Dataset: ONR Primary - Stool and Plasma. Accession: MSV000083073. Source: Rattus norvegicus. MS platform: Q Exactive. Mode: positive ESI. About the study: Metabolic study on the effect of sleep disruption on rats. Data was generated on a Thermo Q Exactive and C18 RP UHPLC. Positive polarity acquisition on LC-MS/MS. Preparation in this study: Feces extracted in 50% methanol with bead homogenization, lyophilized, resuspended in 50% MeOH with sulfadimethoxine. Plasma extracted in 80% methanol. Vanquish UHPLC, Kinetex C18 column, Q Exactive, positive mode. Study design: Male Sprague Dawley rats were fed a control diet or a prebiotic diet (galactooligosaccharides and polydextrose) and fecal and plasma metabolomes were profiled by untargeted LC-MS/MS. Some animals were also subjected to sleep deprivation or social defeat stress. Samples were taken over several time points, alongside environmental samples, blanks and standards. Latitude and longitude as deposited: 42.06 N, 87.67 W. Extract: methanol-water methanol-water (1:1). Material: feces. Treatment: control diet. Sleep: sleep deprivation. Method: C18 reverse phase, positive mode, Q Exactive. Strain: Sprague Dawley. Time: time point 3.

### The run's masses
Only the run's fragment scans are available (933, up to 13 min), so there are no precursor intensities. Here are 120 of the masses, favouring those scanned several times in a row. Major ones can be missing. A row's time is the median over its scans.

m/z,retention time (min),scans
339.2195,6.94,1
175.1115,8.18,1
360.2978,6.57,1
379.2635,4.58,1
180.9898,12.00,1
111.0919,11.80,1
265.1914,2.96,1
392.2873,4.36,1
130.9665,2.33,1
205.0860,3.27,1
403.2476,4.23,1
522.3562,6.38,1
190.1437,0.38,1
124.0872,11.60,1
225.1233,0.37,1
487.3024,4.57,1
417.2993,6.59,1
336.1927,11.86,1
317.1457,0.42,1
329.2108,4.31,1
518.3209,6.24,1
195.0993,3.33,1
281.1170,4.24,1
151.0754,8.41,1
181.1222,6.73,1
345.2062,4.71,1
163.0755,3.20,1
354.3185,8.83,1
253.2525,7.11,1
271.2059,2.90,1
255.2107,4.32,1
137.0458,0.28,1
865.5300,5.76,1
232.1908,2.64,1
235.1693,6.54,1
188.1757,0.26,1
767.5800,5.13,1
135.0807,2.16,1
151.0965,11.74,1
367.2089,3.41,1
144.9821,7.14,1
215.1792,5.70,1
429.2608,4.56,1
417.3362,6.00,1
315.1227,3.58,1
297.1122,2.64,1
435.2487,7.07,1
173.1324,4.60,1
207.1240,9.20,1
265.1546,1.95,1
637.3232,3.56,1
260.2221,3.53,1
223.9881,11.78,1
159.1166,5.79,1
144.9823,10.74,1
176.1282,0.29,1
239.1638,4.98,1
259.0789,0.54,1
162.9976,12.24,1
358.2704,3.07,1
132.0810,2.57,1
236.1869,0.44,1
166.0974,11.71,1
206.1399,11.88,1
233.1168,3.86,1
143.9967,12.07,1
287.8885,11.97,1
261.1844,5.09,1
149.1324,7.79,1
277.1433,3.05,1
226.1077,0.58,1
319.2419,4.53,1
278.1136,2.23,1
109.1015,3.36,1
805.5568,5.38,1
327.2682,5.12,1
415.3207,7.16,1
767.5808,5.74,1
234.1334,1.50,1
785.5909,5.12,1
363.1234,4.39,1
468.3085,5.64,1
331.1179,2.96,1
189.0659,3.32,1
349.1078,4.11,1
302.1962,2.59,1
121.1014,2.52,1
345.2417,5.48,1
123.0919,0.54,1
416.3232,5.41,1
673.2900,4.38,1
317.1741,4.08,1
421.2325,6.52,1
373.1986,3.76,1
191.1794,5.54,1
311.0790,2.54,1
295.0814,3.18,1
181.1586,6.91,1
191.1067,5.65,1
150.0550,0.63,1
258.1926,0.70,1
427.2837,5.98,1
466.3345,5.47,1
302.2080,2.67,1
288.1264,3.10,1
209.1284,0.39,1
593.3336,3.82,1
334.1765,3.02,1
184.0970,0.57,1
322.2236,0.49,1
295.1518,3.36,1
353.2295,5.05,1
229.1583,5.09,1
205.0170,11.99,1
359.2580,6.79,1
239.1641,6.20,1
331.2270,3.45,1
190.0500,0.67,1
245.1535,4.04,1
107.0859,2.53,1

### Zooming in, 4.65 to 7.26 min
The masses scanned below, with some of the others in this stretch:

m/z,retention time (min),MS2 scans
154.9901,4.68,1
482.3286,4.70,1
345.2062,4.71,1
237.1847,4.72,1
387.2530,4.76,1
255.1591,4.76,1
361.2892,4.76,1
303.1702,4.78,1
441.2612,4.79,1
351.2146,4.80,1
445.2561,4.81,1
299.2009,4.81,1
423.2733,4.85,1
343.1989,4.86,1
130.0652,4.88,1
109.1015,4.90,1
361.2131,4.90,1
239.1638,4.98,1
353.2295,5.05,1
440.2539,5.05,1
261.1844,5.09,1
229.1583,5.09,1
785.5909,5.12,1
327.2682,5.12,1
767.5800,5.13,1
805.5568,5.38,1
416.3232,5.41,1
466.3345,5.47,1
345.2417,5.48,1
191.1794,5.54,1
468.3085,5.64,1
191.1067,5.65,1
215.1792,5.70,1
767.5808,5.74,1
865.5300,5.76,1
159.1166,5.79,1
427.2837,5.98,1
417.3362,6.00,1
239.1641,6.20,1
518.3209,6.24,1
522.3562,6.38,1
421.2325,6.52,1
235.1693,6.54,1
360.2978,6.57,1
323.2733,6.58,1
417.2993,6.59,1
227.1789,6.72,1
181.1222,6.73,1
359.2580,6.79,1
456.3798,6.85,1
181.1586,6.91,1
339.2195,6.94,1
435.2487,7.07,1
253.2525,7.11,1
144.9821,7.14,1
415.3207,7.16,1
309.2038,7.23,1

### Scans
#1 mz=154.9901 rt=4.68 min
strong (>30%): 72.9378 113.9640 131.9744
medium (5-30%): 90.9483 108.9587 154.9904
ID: Likely inorganic or metal-containing ion. Estimated probability 0.80.

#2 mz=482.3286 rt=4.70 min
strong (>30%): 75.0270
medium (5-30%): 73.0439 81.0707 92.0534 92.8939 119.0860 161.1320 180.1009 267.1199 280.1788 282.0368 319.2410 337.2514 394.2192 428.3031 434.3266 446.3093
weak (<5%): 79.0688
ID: [M+H]+ of C27H47NO4S; a weak lead is CSCCNC(=O)CCC(C)C1CCC2C3C(O)C(O)C4CC(O)CCC4(C)C3CCC12C or something close to it. Estimated probability 0.51. Class: Steroids and steroid derivatives. A better scan would help confirm this.
Assigned peaks: m/z 75.0270 C3H7S+; m/z 81.0707 C6H9+; m/z 92.0534 C3H10NS+; m/z 119.0860 C9H11+; m/z 161.1320 C12H17+; m/z 434.3266 C26H44NO4+ (loss of CH4S); m/z 446.3093 C27H44NO2S+ (loss of 2 H2O)
Structure candidates for C27H47NO4S [M+H]+, most likely first: CSCCNC(=O)CCC(C)C1CCC2C3C(O)C(O)C4CC(O)CCC4(C)C3CCC12C (0.37); CSCCNC(=O)CCC(C)C1CCC2C3C(O)CC4CC(O)CCC4(C)C3CC(O)C12C (0.21); none of these (0.42)

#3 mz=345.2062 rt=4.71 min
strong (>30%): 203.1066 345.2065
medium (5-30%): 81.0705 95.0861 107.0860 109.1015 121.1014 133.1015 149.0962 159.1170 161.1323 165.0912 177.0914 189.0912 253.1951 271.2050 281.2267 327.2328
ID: Ion C21H29O4+, likely [M+H]+ of C21H28O4; structure open. Estimated probability 0.78.
Assigned peaks: m/z 81.0705 C6H9+; m/z 95.0861 C7H11+; m/z 107.0860 C8H11+; m/z 109.1015 C8H13+; m/z 121.1014 C9H13+; m/z 133.1015 C10H13+; m/z 149.0962 C10H13O+; m/z 159.1170 C12H15+; m/z 161.1323 C12H17+; m/z 165.0912 C10H13O2+; m/z 177.0914 C11H13O2+; m/z 189.0912 C12H13O2+; m/z 203.1066 C13H15O2+; m/z 253.1951 C19H25+ (loss of C2H4O4); m/z 345.2065 C21H29O4+ (precursor)
Structure candidates for C21H28O4 [M+H]+, most likely first: CC(=CCCC1(C)C=Cc2c(C)c(O)c(C)c(C)c2O1)CCC(=O)O (in silico) (0.15); none of these (0.85)

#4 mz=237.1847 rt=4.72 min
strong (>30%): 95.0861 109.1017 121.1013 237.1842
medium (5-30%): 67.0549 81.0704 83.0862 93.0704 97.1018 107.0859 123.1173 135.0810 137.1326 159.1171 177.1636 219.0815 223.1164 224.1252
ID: Ion C15H25O2+, likely [M+H]+ of C15H24O2; structure open. Estimated probability 0.73.
Assigned peaks: m/z 67.0549 C5H7+; m/z 81.0704 C6H9+; m/z 83.0862 C6H11+; m/z 93.0704 C7H9+; m/z 95.0861 C7H11+; m/z 97.1018 C7H13+; m/z 107.0859 C8H11+; m/z 109.1017 C8H13+; m/z 121.1013 C9H13+; m/z 123.1173 C9H15+; m/z 135.0810 C9H11O+; m/z 137.1326 C10H17+; m/z 159.1171 C12H15+; m/z 177.1636 C13H21+ (loss of C2H4O2); m/z 237.1842 C15H25O2+ (precursor)
Structure candidates for C15H24O2 [M+H]+, most likely first: farnesoic acid, CC(C)=CCCC(C)=CCCC(C)=CC(=O)O (0.10); CC1=C(CC2CC(=O)OC2C)C(C)(C)CCC1 (0.03); 3,5,6,10-tetramethylundeca-2,4,9-trienoic acid, CC(C)=CCCC(C)C(C)=CC(C)=CC(=O)O (0.03); none of these (0.84)

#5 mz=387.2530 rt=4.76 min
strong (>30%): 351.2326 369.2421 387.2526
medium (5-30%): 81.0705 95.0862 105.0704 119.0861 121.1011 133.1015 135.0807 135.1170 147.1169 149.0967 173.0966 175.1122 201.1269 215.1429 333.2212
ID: Ion formula C24H35O4+; adduct and structure open. Estimated probability 0.99.
Assigned peaks: m/z 81.0705 C6H9+; m/z 95.0862 C7H11+; m/z 105.0704 C8H9+; m/z 119.0861 C9H11+; m/z 121.1011 C9H13+; m/z 133.1015 C10H13+; m/z 135.0807 C9H11O+; m/z 135.1170 C10H15+; m/z 147.1169 C11H15+; m/z 149.0967 C10H13O+; m/z 173.0966 C12H13O+; m/z 175.1122 C12H15O+; m/z 215.1429 C15H19O+; m/z 333.2212 C24H29O+ (loss of 3 H2O); m/z 351.2326 C24H31O2+ (loss of 2 H2O); m/z 387.2526 C24H35O4+ (precursor)
Structure candidates, most likely first: 2beta,3beta-Dihydroxy-6-oxo-5alpha-chol-7-en-24-oic acid, CC(CCC(=O)O)C1CCC2C3=CC(=O)C4CC(O)C(O)CC4(C)C3CCC21C as [M+H-H2O]+ (0.05); CC(CCC(=O)O)C1CCC2C3C(=O)C=C4CC(=O)CCC4(C)C3CCC12C as [M+H]+ (in silico) (0.04); 1,7-Dioxo-5beta-chol-2-en-24-oic acid, CC(CCC(=O)O)C1CCC2C3C(=O)CC4CC=CC(=O)C4(C)C3CCC12C as [M+H]+ (0.04); none of these (0.87)

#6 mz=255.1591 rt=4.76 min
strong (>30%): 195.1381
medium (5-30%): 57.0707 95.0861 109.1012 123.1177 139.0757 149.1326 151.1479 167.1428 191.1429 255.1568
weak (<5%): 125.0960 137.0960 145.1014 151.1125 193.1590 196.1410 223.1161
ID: Ion C14H23O4+, likely [M+H]+ of C14H22O4; structure open. Estimated probability 0.90.
Assigned peaks: m/z 57.0707 C4H9+; m/z 95.0861 C7H11+; m/z 109.1012 C8H13+; m/z 123.1177 C9H15+; m/z 125.0960 C8H13O+; m/z 137.0960 C9H13O+; m/z 139.0757 C8H11O2+; m/z 145.1014 C11H13+; m/z 149.1326 C11H17+; m/z 151.1479 C11H19+; m/z 167.1428 C11H19O+ (loss of C3H4O3); m/z 191.1429 C13H19O+ (loss of CH2O2 + H2O); m/z 193.1590 C13H21O+ (loss of CH2O3); m/z 195.1381 C12H19O2+ (loss of C2H4O2)

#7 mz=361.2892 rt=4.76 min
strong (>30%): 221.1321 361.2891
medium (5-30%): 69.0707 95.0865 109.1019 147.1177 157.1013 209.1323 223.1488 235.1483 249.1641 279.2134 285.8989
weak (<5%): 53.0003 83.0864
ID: Tentative composition C27H37+. Estimated probability 0.82.
Assigned peaks: m/z 69.0707 C5H9+; m/z 83.0864 C6H11+; m/z 95.0865 C7H11+; m/z 109.1019 C8H13+; m/z 147.1177 C11H15+; m/z 157.1013 C12H13+; m/z 209.1323 C16H17+; m/z 223.1488 C17H19+; m/z 235.1483 C18H19+; m/z 249.1641 C19H21+; m/z 361.2891 C27H37+ (precursor)

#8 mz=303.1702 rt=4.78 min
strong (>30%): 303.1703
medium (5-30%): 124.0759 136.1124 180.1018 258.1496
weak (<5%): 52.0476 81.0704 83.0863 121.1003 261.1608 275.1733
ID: Ion C17H23N2O3+, likely [M+H]+ of C17H22N2O3; structure open. Estimated probability 0.76.
Assigned peaks: m/z 81.0704 C6H9+; m/z 83.0863 C6H11+; m/z 124.0759 C7H10NO+; m/z 136.1124 C9H14N+; m/z 180.1018 C10H14NO2+; m/z 258.1496 C16H20NO2+ (loss of CH3NO); m/z 261.1608 C15H21N2O2+ (loss of C2H2O); m/z 303.1703 C17H23N2O3+ (precursor)
Structure candidates for C17H22N2O3 [M+H]+, most likely first: C=CCN(CC=C)C(=O)N(C)CC1COc2ccccc2O1 (0.12); 1-(4-propoxyphenyl)-3-pyrrolidin-1-ylpyrrolidine-2,5-dione, CCCOc1ccc(N2C(=O)CC(N3CCCC3)C2=O)cc1 (0.04); none of these (0.84)

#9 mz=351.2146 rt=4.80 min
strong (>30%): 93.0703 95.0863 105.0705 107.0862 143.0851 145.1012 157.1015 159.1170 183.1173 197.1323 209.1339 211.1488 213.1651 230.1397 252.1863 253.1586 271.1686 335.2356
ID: Tentative composition C20H31O5+. Estimated probability 0.64.
Assigned peaks: m/z 93.0703 C7H9+; m/z 95.0863 C7H11+; m/z 105.0705 C8H9+; m/z 107.0862 C8H11+; m/z 143.0851 C11H11+; m/z 145.1012 C11H13+; m/z 157.1015 C12H13+; m/z 159.1170 C12H15+; m/z 183.1173 C14H15+; m/z 213.1651 C16H21+; m/z 253.1586 C18H21O+

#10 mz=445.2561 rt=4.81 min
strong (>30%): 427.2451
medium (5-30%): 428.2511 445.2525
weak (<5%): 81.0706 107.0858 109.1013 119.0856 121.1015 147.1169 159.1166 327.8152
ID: Ion C24H38NaO6+, likely [M+Na]+ of C24H38O6; structure open.

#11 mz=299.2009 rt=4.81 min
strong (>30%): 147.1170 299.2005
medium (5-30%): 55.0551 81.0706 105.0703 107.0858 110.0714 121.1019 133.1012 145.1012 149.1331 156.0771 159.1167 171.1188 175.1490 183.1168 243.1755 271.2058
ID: Tentative composition C20H27O2+. Estimated probability 0.75.
Assigned peaks: m/z 55.0551 C4H7+; m/z 81.0706 C6H9+; m/z 105.0703 C8H9+; m/z 107.0858 C8H11+; m/z 121.1019 C9H13+; m/z 133.1012 C10H13+; m/z 145.1012 C11H13+; m/z 147.1170 C11H15+; m/z 149.1331 C11H17+; m/z 159.1167 C12H15+; m/z 175.1490 C13H19+; m/z 183.1168 C14H15+; m/z 243.1755 C17H23O+ (loss of C3H4O); m/z 271.2058 C19H27O+ (loss of CO); m/z 299.2005 C20H27O2+ (precursor)

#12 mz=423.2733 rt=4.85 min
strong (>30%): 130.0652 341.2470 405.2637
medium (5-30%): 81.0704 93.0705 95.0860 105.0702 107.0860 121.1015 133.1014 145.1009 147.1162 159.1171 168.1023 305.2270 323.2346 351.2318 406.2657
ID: Elutes with scan 10, and together they fit one molecule, C24H38O6, as [M+Na]+ there and [M+H]+ here. So this ion is probably C24H39O6+.
Assigned peaks: m/z 81.0704 C6H9+; m/z 93.0705 C7H9+; m/z 95.0860 C7H11+; m/z 105.0702 C8H9+; m/z 107.0860 C8H11+; m/z 121.1015 C9H13+; m/z 133.1014 C10H13+; m/z 145.1009 C11H13+; m/z 159.1171 C12H15+; m/z 305.2270 C23H29+; m/z 351.2318 C24H31O2+; m/z 405.2637 C24H37O5+ (loss of H2O)

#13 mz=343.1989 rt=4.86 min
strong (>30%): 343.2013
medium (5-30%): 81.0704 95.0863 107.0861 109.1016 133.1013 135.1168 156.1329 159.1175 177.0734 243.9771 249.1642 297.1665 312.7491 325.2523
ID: Ion C18H28N2NaO3+, likely [M+Na]+ of C18H28N2O3; structure open. Another ion of the same compound would help confirm this. Estimated probability 0.80.
Assigned peaks: m/z 81.0704 C6H9+; m/z 95.0863 C7H11+; m/z 107.0861 C8H11+; m/z 109.1016 C8H13+; m/z 133.1013 C10H13+; m/z 135.1168 C10H15+; m/z 159.1175 C12H15+; m/z 343.2013 C18H28N2NaO3+ (precursor)

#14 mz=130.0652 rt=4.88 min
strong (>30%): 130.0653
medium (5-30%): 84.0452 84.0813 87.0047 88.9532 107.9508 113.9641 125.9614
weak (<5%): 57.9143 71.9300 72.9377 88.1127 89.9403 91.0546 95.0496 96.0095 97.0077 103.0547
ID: Tentative composition C9H8N+. Possibly formed in the source.

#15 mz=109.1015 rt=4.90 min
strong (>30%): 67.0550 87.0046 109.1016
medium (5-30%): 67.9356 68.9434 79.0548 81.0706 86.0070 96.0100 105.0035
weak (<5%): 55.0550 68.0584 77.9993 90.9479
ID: Ion formula C8H13+; adduct and structure open. A better scan would help confirm this.

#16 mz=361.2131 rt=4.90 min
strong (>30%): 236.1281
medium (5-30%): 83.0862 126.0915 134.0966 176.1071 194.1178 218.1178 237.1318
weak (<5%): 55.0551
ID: Low-mass fragments fit 134.0966 C9H12N+, 126.0915 C7H12NO+, 83.0862 C6H11+. Ranked ion formulas (unconfirmed): C20H29N2O4+ 0.17.

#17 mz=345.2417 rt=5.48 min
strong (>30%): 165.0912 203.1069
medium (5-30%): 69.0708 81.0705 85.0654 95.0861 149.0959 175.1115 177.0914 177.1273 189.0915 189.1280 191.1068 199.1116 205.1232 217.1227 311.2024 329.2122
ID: Ion C22H33O3+, likely [M+H]+ of C22H32O3; structure open. Estimated probability 0.77.
Assigned peaks: m/z 69.0708 C5H9+; m/z 81.0705 C6H9+; m/z 85.0654 C5H9O+; m/z 95.0861 C7H11+; m/z 149.0959 C10H13O+; m/z 165.0912 C10H13O2+; m/z 175.1115 C12H15O+; m/z 177.0914 C11H13O2+; m/z 177.1273 C12H17O+; m/z 189.0915 C12H13O2+; m/z 189.1280 C13H17O+; m/z 191.1068 C12H15O2+; m/z 199.1116 C14H15O+; m/z 203.1069 C13H15O2+; m/z 205.1232 C13H17O2+; m/z 217.1227 C14H17O2+; m/z 311.2024 C21H27O2+; m/z 329.2122 C21H29O3+ (loss of CH4)
Structure candidates for C22H32O3 [M+H]+, most likely first: CC(=O)CCC(C)=CCCC1(C)CCc2c(C)c(O)c(C)c(C)c2O1 (0.12); CC(=O)Oc1c(C)c(C)c2c(c1C)CCC(C)(CC(C)C=C(C)C)O2 (0.07); none of these (0.81)

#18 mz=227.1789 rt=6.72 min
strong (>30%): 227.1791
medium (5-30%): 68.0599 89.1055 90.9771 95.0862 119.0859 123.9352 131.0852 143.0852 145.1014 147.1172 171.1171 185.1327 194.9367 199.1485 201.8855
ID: Tentative composition C17H23+. Estimated probability 0.84.
Assigned peaks: m/z 95.0862 C7H11+; m/z 119.0859 C9H11+; m/z 131.0852 C10H11+ (loss of C7H12); m/z 143.0852 C11H11+ (loss of C6H12); m/z 145.1014 C11H13+ (loss of C6H10); m/z 147.1172 C11H15+ (loss of C6H8); m/z 171.1171 C13H15+ (loss of C4H8); m/z 185.1327 C14H17+ (loss of C3H6); m/z 199.1485 C15H19+ (loss of C2H4); m/z 227.1791 C17H23+ (precursor)

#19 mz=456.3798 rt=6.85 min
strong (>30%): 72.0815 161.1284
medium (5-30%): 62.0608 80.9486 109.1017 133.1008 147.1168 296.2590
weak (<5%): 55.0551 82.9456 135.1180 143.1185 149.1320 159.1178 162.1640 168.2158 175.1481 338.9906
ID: Ranked ion formulas (unconfirmed): C25H50N3O4+ 0.59. The first would be C25H49N3O4 as [M+H]+. Under C25H50N3O4+: fragment formulas: 296.2590 C18H34NO2+, 161.1284 C7H17N2O2+, 159.1178 C12H15+, 147.1168 C11H15+, 143.1185 C7H15N2O+, 135.1180 C10H15+, 133.1008 C10H13+, 109.1017 C8H13+, 72.0815 C4H10N+, 62.0608 C2H8NO+, 55.0551 C4H7+.

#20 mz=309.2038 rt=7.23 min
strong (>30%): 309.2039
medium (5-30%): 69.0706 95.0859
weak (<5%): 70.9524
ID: Tentative composition C16H30NaO4+. Estimated probability 0.51.
Assigned peaks: m/z 69.0706 C5H9+; m/z 95.0859 C7H11+; m/z 309.2039 C16H30NaO4+ (precursor)
Structure candidates for C16H30O4 [M+Na]+, most likely first: 2,2,4-Trimethyl-1,3-pentadienol diisobutyrate, CC(C)C(=O)OCC(C)(C)C(OC(=O)C(C)C)C(C)C (0.48); none of these (0.52)

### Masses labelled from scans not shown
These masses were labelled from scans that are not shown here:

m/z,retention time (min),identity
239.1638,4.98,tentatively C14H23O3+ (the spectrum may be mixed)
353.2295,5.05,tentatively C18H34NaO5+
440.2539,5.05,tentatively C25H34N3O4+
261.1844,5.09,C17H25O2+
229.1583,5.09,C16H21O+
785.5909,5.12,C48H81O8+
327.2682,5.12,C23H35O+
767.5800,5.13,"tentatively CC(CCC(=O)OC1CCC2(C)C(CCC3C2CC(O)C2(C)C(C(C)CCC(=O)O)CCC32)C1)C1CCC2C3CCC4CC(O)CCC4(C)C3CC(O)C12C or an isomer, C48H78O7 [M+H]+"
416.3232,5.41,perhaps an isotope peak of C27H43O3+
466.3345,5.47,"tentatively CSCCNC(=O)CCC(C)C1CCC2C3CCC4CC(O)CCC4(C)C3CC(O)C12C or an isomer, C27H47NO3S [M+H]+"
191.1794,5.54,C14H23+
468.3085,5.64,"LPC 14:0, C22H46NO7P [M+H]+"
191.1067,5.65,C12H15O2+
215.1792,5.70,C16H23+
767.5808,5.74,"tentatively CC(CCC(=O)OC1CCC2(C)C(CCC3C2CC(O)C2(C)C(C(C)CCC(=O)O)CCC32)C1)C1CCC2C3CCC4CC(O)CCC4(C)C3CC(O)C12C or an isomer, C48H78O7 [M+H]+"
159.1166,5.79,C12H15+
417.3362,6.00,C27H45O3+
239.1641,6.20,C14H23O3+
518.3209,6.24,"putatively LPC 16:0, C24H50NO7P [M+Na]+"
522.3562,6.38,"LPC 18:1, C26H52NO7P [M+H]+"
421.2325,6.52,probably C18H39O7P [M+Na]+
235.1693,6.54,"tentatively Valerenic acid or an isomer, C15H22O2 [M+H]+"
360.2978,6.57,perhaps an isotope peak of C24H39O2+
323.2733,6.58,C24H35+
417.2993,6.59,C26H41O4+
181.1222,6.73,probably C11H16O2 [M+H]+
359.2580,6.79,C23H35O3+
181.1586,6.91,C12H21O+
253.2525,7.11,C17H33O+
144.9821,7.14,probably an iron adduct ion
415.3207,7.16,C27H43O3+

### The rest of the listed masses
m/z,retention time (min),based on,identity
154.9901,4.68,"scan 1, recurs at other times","probably an inorganic or metal-containing ion (perhaps background, or a peak's tail)"
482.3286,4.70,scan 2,"tentatively CSCCNC(=O)CCC(C)C1CCC2C3C(O)C(O)C4CC(O)CCC4(C)C3CCC12C or an isomer, C27H47NO4S [M+H]+"
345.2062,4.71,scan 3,probably C21H28O4 [M+H]+
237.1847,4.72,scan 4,probably C15H24O2 [M+H]+
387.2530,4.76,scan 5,C24H35O4+
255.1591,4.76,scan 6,probably C14H22O4 [M+H]+
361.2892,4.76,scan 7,tentatively C27H37+
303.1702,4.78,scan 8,probably C17H22N2O3 [M+H]+
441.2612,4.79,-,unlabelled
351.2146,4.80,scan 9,tentatively C20H31O5+
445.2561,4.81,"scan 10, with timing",probably [M+Na]+ of the molecule that gives 423.2733 (C24H38O6)
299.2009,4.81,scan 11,tentatively C20H27O2+
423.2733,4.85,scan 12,probably C24H38O6 [M+H]+
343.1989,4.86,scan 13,probably C18H28N2O3 [M+Na]+
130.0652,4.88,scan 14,tentatively C9H8N+
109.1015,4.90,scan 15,probably C8H13+
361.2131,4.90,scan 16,unlabelled
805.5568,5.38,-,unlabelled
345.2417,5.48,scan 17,probably C22H32O3 [M+H]+
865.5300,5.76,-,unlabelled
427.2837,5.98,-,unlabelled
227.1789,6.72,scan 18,tentatively C17H23+
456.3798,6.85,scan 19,unlabelled
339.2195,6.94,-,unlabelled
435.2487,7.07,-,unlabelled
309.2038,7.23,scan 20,tentatively C16H30NaO4+

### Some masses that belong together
- At 4.85 min, 2 masses probably come from one molecule, C24H38O6: 423.2733 [M+H]+ and 445.2561 [M+Na]+.